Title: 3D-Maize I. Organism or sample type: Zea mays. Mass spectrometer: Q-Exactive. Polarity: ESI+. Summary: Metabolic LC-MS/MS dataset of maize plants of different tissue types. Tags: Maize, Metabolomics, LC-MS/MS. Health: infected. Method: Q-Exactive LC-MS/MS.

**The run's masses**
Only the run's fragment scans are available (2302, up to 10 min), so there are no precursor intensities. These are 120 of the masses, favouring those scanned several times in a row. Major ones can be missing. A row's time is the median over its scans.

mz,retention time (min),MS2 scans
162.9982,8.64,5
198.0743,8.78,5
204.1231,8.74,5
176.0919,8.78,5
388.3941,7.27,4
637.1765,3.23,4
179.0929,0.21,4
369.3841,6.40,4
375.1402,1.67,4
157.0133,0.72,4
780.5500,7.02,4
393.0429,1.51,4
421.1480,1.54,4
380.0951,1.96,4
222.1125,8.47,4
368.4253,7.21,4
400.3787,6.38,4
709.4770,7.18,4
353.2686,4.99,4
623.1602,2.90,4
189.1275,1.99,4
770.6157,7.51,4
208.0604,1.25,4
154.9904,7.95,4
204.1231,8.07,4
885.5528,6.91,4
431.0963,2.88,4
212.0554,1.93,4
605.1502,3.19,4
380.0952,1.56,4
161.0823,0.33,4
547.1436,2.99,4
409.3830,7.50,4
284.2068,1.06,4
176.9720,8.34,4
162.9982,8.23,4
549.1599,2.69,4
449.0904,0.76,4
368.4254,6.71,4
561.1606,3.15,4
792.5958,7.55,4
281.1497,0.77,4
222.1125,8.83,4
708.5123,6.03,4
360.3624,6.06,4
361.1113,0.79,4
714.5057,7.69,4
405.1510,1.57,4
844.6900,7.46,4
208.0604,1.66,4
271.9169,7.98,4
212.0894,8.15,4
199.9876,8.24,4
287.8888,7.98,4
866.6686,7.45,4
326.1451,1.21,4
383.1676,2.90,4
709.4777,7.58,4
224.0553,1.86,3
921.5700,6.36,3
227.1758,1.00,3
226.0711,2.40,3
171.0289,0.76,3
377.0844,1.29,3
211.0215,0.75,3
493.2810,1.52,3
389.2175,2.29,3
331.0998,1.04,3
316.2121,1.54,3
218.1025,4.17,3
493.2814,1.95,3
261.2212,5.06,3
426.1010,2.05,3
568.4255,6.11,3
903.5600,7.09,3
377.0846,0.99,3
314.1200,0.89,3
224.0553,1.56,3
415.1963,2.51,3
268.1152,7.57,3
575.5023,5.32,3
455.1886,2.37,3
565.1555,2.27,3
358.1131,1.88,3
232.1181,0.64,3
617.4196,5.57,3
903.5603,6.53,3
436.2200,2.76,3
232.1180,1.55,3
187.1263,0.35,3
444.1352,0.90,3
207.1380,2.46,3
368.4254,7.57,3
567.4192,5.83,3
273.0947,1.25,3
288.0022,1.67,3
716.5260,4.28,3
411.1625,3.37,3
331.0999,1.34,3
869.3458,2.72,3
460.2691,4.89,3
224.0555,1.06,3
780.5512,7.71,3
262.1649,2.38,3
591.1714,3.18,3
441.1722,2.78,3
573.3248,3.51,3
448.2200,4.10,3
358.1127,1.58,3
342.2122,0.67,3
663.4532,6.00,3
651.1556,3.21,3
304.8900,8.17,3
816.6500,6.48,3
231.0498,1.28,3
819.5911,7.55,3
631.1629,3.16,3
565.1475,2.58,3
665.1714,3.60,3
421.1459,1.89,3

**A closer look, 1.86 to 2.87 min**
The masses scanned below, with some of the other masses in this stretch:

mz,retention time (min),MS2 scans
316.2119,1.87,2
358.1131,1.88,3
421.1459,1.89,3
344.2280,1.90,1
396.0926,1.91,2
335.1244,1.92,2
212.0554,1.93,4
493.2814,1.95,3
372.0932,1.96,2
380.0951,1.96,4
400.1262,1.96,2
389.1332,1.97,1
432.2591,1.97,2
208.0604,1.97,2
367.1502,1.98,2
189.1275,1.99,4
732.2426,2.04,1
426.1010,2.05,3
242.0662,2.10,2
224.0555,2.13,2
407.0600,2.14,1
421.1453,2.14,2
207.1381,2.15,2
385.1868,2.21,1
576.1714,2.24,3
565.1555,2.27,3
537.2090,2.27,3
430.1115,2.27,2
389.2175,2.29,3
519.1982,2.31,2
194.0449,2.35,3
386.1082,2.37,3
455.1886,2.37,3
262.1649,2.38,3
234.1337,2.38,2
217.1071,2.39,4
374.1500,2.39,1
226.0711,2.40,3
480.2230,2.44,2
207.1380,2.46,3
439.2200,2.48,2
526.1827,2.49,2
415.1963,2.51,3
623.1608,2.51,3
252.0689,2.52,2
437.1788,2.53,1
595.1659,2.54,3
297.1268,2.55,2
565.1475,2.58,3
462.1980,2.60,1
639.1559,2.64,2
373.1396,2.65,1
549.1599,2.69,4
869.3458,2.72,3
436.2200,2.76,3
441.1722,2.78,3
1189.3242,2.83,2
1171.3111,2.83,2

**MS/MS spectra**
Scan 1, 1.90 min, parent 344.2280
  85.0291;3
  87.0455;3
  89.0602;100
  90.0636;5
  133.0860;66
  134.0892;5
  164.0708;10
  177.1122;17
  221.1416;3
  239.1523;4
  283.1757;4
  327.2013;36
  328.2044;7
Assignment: heptaethylene glycol, OCCOCCOCCOCCOCCOCCOCCO; C14H30O8, [M+NH4]+. No standard was run. Likely class: Organooxygen compounds.
Peak assignments: 327.2013 C14H31O8+ (NH3 lost); 283.1757 C12H27O7+ from *OCCOCCOCCOCCOCCOCCO; 177.1122 C8H17O4+ from *CCOCCOCCOCCO; 164.0708 C9H10NO2+; 133.0860 C6H13O3+ from *CCOCCOCCO; 89.0602 C4H9O2+ from *CCOCCO
Candidates for C14H30O8 [M+NH4]+, with the chance of each: heptaethylene glycol, OCCOCCOCCOCCOCCOCCOCCO (0.96); none of these (0.04)

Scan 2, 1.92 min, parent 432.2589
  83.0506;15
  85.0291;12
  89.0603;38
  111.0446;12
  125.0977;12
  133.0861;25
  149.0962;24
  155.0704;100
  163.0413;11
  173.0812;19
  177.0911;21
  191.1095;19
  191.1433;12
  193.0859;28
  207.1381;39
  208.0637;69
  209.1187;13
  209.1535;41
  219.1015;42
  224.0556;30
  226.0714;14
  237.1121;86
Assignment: Ion formula probably C21H38NO8+.
Peak assignments: 237.1121 C13H17O4+; 226.0714 C10H12NO5+; 224.0556 C10H10NO5+; 219.1015 C13H15O3+; 209.1535 C13H21O2+; 207.1381 C13H19O2+; 193.0859 C11H13O3+; 191.1433 C13H19O+; 177.0911 C11H13O2+; 173.0812 C8H13O4+; 155.0704 C8H11O3+; 149.0962 C10H13O+; 133.0861 C6H13O3+; 111.0446 C6H7O2+; 89.0603 C4H9O2+; 85.0291 C4H5O2+

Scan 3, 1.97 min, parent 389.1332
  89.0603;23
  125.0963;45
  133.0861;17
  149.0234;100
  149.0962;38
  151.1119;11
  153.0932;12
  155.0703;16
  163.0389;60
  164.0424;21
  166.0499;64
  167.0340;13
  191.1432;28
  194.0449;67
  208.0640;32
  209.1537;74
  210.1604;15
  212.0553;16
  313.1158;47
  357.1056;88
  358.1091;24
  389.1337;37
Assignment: Low-mass fragments fit 133.0861 C6H13O3+, 125.0963 C8H13O+, 89.0603 C4H9O2+. Commonly read as 133.0861 (polyethylene glycol unit), 89.0603 (polyethylene glycol unit), though other structures fit. No formula scored well. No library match.

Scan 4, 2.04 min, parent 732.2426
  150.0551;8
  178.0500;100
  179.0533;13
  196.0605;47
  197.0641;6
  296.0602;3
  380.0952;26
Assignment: Likely formula C15H19NO9 ([2M+NH4]+, ion C30H42N3O18+). Another ion of the same compound would help confirm this.
Peak assignments: 380.0952 C12H18N3O11+; 196.0605 C9H10NO4+; 178.0500 C9H8NO3+; 150.0551 C8H8NO2+

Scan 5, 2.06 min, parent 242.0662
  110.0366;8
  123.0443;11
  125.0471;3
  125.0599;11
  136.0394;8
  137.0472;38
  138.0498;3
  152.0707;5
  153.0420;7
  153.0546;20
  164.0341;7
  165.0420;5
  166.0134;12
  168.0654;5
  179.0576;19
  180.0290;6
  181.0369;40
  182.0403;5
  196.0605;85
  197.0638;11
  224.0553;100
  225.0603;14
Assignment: The ion is C10H12NO6+.
Peak assignments: 224.0553 C10H10NO5+ (H2O lost); 196.0605 C9H10NO4+ (CH2O2 lost); 181.0369 C8H7NO4+•; 180.0290 C8H6NO4+ (C2H6O2 lost); 179.0576 C9H9NO3+•; 168.0654 C8H10NO3+ (C2H2O3 lost); 166.0134 C7H4NO4+ (C3H8O2 lost); 164.0341 C8H6NO3+ (C2H6O3 lost); 153.0546 C8H9O3+ (C2H3NO3 lost); 152.0707 C8H10NO2+ (C2H2O4 lost); 137.0472 C7H7NO2+•; 136.0394 C7H6NO2+; 125.0599 C7H9O2+; 123.0443 C7H7O2+

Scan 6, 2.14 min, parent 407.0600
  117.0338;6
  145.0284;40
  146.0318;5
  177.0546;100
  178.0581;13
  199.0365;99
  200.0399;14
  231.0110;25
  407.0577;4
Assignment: Likely formula C16H16O11 ([M+Na]+, ion C16H16NaO11+).
Peak assignments: 407.0577 C16H16NaO11+ (precursor); 231.0110 C6H8NaO8+; 199.0365 C10H8NaO3+; 177.0546 C10H9O3+; 145.0284 C9H5O2+; 117.0338 C8H5O+
Candidates for C16H16O11 [M+Na]+, with the chance of each: 2-Feruloylhydroxycitric acid, COc1cc(C=CC(=O)OC(C(=O)O)C(O)(CC(=O)O)C(=O)O)ccc1O (0.45); none of these (0.55)

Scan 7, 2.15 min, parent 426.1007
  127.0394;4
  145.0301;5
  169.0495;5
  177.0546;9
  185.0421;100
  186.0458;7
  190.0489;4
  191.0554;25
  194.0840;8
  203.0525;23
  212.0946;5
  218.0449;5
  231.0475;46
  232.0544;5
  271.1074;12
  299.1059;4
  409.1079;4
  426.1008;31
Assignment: Likely formula C16H21NO11 ([M+Na]+, ion C16H21NNaO11+). Likely class: Organooxygen compounds.
Peak assignments: 426.1008 C16H21NNaO11+ (precursor); 231.0475 C7H12NaO7+; 218.0449 C11H8NO4+; 203.0525 C6H12NaO6+; 191.0554 C7H11O6+; 185.0421 C6H10NaO5+; 177.0546 C10H9O3+; 169.0495 C8H9O4+
Candidates for C16H21NO11 [M+Na]+, with the chance of each: COc1ccc2c(c1OC)OC(OC1OC(CO)C(O)C(O)C1O)C(=O)N2O (0.46); COc1ccc2c(c1)OC(O)(C1(O)C(O)OC(CO)C(O)C1O)C(=O)N2OC (0.05); COc1cc2c(cc1OC)N(O)C(=O)C(OC1OC(CO)C(O)C(O)C1O)O2 (in silico) (0.04); COc1c(CO)ccc2c1OC(OC1OC(CO)C(O)C(O)C1O)C(=O)N2O (0.04); none of these (0.41)

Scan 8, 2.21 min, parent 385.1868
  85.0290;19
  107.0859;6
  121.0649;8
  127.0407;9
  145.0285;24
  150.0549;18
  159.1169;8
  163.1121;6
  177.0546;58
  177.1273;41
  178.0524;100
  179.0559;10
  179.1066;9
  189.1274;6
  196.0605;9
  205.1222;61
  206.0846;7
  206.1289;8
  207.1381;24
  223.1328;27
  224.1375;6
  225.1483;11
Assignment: Formula candidates: C20H25N4O4+ 0.57. If right, neutral C20H24N4O4, [M+H]+. Under C20H25N4O4+: assigned product ions: 225.1483 C13H21O3+, 223.1328 C13H19O3+, 207.1381 C13H19O2+, 206.1289 C11H16N3O+, 205.1222 C13H17O2+, 196.0605 C9H10NO4+, 189.1274 C13H17O+, 179.1066 C11H15O2+, 177.1273 C12H17O+, 177.0546 C10H9O3+, 163.1121 C11H15O+, 159.1169 C12H15+, 150.0549 C8H8NO2+, 145.0285 C9H5O2+, 121.0649 C8H9O+, 107.0859 C8H11+, 85.0290 C4H5O2+. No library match.

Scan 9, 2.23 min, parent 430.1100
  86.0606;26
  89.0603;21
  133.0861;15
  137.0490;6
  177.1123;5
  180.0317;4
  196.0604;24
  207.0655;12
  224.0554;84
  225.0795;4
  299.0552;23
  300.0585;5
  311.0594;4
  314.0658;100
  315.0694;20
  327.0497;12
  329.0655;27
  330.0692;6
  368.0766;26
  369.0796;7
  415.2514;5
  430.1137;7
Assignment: Low-mass fragments fit 133.0861 C6H13O3+, 89.0603 C4H9O2+, 86.0606 C4H8NO+. Commonly read as 133.0861 (polyethylene glycol unit), 89.0603 (polyethylene glycol unit), though other structures fit. No formula scored well. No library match.

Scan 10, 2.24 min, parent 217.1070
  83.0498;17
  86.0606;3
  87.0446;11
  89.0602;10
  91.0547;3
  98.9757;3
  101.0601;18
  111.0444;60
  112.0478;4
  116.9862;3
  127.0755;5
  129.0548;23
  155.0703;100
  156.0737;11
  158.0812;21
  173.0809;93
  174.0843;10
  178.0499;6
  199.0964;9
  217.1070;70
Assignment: [M+H]+ of C10H16O5; a weak lead is Lactone G (AA-DEG), O=C1CCCCC(=O)OCCOCCO1 or something close to it.
Peak assignments: 217.1070 C10H17O5+ (precursor); 199.0964 C10H15O4+ (H2O lost); 173.0809 C8H13O4+ (C2H4O lost); 155.0703 C8H11O3+ (C2H6O2 lost); 129.0548 C6H9O3+ (C4H8O2 lost); 127.0755 C7H11O2+ (C3H6O3 lost); 111.0444 C6H7O2+; 101.0601 C5H9O2+; 89.0602 C4H9O2+; 87.0446 C4H7O2+; 83.0498 C5H7O+
Candidates for C10H16O5 [M+H]+, with the chance of each: Lactone G (AA-DEG), O=C1CCCCC(=O)OCCOCCO1 (0.31); none of these (0.69)

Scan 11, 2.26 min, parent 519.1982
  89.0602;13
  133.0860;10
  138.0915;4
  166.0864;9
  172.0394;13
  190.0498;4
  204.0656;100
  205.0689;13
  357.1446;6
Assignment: Ion formula probably C25H31N2O10+. Another ion of the same compound would help confirm this.
Peak assignments: 357.1446 C19H21N2O5+; 204.0656 C11H10NO3+; 172.0394 C10H6NO2+; 166.0864 C9H12NO2+; 133.0860 C6H13O3+; 89.0602 C4H9O2+

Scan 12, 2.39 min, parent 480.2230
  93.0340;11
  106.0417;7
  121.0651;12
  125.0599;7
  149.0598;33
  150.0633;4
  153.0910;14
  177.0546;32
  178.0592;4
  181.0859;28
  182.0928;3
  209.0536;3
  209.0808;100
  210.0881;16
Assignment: Likely formula C24H30O9 ([M+NH4]+, ion C24H34NO9+).
Peak assignments: 209.0808 C11H13O4+; 181.0859 C10H13O3+; 177.0546 C10H9O3+; 153.0910 C9H13O2+; 149.0598 C9H9O2+; 125.0599 C7H9O2+; 121.0651 C8H9O+; 93.0340 C6H5O+

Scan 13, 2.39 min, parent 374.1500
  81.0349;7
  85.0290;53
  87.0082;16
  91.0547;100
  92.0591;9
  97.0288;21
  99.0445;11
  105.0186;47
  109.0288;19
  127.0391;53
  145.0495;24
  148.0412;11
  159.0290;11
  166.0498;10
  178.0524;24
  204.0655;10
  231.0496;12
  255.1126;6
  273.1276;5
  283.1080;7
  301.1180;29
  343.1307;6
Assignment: Low-mass fragments fit 127.0391 C6H7O3+, 109.0288 C6H5O2+, 105.0186 C3H5O4+, 99.0445 C5H7O2+, 97.0288 C5H5O2+, 91.0547 C7H7+, 87.0082 C3H3O3+, 85.0290 C4H5O2+. Commonly read as 91.0547 (benzyl or tropylium), though other structures fit. No formula scored well. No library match.

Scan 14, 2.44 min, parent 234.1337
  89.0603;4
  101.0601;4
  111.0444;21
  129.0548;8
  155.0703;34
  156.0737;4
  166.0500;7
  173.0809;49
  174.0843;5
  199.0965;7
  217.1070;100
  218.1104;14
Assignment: The ion is C10H20NO5+.
Peak assignments: 217.1070 C10H17O5+ (NH3 lost); 199.0965 C10H15O4+ (H2O + NH3 lost); 173.0809 C8H13O4+ (C2H7NO lost); 155.0703 C8H11O3+; 129.0548 C6H9O3+; 111.0444 C6H7O2+; 89.0603 C4H9O2+

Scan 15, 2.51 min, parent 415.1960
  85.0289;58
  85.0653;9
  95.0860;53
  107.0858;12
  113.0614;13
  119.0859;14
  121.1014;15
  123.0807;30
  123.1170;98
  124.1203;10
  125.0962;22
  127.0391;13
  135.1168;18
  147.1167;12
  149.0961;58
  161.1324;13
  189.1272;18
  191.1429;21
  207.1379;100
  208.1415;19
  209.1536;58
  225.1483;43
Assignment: Likely formula C20H30O9 ([M+H]+, ion C20H31O9+).
Peak assignments: 225.1483 C13H21O3+; 209.1536 C13H21O2+; 207.1379 C13H19O2+; 191.1429 C13H19O+; 189.1272 C13H17O+; 161.1324 C12H17+; 149.0961 C10H13O+; 147.1167 C11H15+; 135.1168 C10H15+; 127.0391 C6H7O3+; 125.0962 C8H13O+; 123.1170 C9H15+; 123.0807 C8H11O+; 121.1014 C9H13+; 119.0859 C9H11+; 107.0858 C8H11+; 95.0860 C7H11+; 85.0653 C5H9O+; 85.0289 C4H5O2+

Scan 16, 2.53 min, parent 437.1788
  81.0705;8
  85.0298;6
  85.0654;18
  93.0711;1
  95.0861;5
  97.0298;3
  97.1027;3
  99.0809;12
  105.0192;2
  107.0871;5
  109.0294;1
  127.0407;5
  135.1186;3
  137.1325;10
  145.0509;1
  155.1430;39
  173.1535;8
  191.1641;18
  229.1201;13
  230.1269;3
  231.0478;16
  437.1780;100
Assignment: Comes out with scan 15, and together they fit one molecule, C20H30O9, as [M+H]+ there and [M+Na]+ here. So this ion is probably C20H30NaO9+.
Peak assignments: 437.1780 C20H30NaO9+ (precursor); 231.0478 C7H12NaO7+; 229.1201 C13H18NaO2+; 191.1641 C10H23O3+; 173.1535 C10H21O2+; 155.1430 C10H19O+; 137.1325 C10H17+; 105.0192 C3H5O4+; 99.0809 C6H11O+; 95.0861 C7H11+; 85.0654 C5H9O+; 81.0705 C6H9+

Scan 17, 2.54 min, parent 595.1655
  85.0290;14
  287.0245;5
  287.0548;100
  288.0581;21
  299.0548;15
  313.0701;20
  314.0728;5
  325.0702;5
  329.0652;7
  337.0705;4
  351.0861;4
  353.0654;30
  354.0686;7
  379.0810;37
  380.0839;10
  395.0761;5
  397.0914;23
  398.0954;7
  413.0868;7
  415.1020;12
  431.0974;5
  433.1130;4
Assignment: The ion is C27H31O15+.
Peak assignments: 431.0974 C21H19O10+; 415.1020 C21H19O9+; 413.0868 C21H17O9+; 397.0914 C21H17O8+; 353.0654 C19H13O7+; 337.0705 C19H13O6+; 329.0652 C17H13O7+; 325.0702 C18H13O6+; 313.0701 C17H13O6+; 299.0548 C16H11O6+; 287.0548 C15H11O6+; 287.0245 C7H11O12+; 85.0290 C4H5O2+

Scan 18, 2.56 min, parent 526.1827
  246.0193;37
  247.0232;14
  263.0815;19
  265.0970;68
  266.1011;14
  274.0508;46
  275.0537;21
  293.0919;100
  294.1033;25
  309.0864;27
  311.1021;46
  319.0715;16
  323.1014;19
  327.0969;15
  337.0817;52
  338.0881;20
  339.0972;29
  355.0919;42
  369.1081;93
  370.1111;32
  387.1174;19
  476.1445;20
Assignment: Formula candidates: C26H28N3O9+ 0.11. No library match.

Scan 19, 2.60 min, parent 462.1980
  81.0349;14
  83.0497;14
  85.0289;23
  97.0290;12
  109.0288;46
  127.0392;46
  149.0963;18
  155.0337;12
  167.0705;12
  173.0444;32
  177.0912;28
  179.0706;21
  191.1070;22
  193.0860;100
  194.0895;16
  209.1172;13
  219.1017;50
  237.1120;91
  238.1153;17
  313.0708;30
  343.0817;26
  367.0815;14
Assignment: Likely formula C20H28O11 ([M+NH4]+, ion C20H32NO11+).
Peak assignments: 237.1120 C13H17O4+; 219.1017 C13H15O3+; 209.1172 C12H17O3+; 193.0860 C11H13O3+; 191.1070 C12H15O2+; 179.0706 C10H11O3+; 177.0912 C11H13O2+; 173.0444 C7H9O5+; 167.0705 C9H11O3+; 155.0337 C7H7O4+; 149.0963 C10H13O+; 127.0392 C6H7O3+; 109.0288 C6H5O2+; 97.0290 C5H5O2+; 85.0289 C4H5O2+; 83.0497 C5H7O+

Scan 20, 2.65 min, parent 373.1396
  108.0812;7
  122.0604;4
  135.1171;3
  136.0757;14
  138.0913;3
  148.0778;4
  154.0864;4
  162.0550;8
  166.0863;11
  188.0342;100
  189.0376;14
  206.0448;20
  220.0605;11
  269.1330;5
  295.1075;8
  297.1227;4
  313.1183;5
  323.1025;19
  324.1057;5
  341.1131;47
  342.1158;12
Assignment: Likely formula C19H20N2O6 ([M+H]+, ion C19H21N2O6+).
Peak assignments: 341.1131 C18H17N2O5+ (CH4O lost); 323.1025 C18H15N2O4+; 313.1183 C17H17N2O4+ (C2H4O2 lost); 297.1227 C17H17N2O3+ (C2H4O3 lost); 295.1075 C17H15N2O3+ (C2H6O3 lost); 220.0605 C11H10NO4+; 206.0448 C10H8NO4+; 188.0342 C10H6NO3+; 166.0863 C9H12NO2+; 162.0550 C9H8NO2+; 136.0757 C8H10NO+; 122.0604 C7H8NO+; 108.0812 C7H10N+

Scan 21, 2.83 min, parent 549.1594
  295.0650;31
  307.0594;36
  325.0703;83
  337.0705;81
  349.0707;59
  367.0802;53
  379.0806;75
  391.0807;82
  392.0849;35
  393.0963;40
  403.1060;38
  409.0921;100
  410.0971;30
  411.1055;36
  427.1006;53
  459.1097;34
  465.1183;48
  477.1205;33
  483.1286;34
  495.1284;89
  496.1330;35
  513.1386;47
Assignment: Likely formula C26H28O13 ([M+H]+, ion C26H29O13+).

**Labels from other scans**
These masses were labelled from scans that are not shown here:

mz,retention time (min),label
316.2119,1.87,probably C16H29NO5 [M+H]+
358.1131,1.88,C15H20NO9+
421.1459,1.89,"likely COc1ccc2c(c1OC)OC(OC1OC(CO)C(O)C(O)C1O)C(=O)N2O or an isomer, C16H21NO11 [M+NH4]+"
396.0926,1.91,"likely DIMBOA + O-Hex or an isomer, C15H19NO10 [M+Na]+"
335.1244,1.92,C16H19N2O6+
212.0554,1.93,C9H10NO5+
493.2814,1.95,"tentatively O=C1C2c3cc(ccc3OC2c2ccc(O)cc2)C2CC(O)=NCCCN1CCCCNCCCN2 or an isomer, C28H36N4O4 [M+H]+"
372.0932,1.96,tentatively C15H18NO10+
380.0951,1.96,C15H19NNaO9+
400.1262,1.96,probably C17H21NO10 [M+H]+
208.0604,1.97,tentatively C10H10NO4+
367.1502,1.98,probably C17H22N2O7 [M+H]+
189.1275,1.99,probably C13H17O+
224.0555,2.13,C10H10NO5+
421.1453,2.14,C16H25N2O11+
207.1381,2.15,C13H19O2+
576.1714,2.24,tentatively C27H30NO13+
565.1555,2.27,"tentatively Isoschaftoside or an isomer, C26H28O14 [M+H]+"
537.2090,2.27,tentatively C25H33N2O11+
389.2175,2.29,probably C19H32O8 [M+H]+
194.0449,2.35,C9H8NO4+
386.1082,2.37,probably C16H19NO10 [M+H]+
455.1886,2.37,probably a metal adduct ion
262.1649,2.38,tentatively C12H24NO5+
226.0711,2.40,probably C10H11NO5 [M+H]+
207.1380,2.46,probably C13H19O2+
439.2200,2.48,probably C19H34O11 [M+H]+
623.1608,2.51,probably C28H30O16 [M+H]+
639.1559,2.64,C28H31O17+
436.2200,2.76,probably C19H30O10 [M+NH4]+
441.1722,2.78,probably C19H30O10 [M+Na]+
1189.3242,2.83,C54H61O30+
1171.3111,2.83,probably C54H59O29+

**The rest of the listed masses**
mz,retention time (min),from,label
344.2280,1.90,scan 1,"heptaethylene glycol, C14H30O8 [M+NH4]+, usually a lab contaminant"
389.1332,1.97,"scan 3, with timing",probably [M+Na]+ of the molecule that gives 367.1502 (C17H22N2O7)
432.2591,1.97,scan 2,tentatively C21H38NO8+
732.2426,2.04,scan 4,probably C15H19NO9 [2M+NH4]+
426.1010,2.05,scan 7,probably C16H21NO11 [M+Na]+
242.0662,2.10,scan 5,C10H12NO6+
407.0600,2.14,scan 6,probably C16H16O11 [M+Na]+
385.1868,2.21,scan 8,not assigned
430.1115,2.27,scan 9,not assigned
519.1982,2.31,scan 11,tentatively C25H31N2O10+
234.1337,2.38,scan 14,C10H20NO5+
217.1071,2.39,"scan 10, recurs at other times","tentatively Lactone G (AA-DEG) or an isomer, C10H16O5 [M+H]+, usually a lab contaminant (perhaps background, or a peak's tail)"
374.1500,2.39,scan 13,not assigned
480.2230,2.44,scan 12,probably C24H30O9 [M+NH4]+
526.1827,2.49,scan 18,not assigned
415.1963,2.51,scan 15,probably C20H30O9 [M+H]+
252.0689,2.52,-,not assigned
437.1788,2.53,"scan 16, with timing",probably [M+Na]+ of the molecule that gives 415.1963 (C20H30O9)
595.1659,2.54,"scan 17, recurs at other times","C27H31O15+ (perhaps background, or a peak's tail)"
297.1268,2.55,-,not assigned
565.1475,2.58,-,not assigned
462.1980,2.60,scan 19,probably C20H28O11 [M+NH4]+
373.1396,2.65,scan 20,probably C19H20N2O6 [M+H]+
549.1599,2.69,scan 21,probably C26H28O13 [M+H]+
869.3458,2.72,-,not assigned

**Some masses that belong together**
- At 1.98 min, 2 masses probably come from one molecule, C17H22N2O7: 367.1502 [M+H]+ and 389.1332 [M+Na]+.
- At 2.51 min, 2 masses probably come from one molecule, C20H30O9: 415.1963 [M+H]+ and 437.1788 [M+Na]+.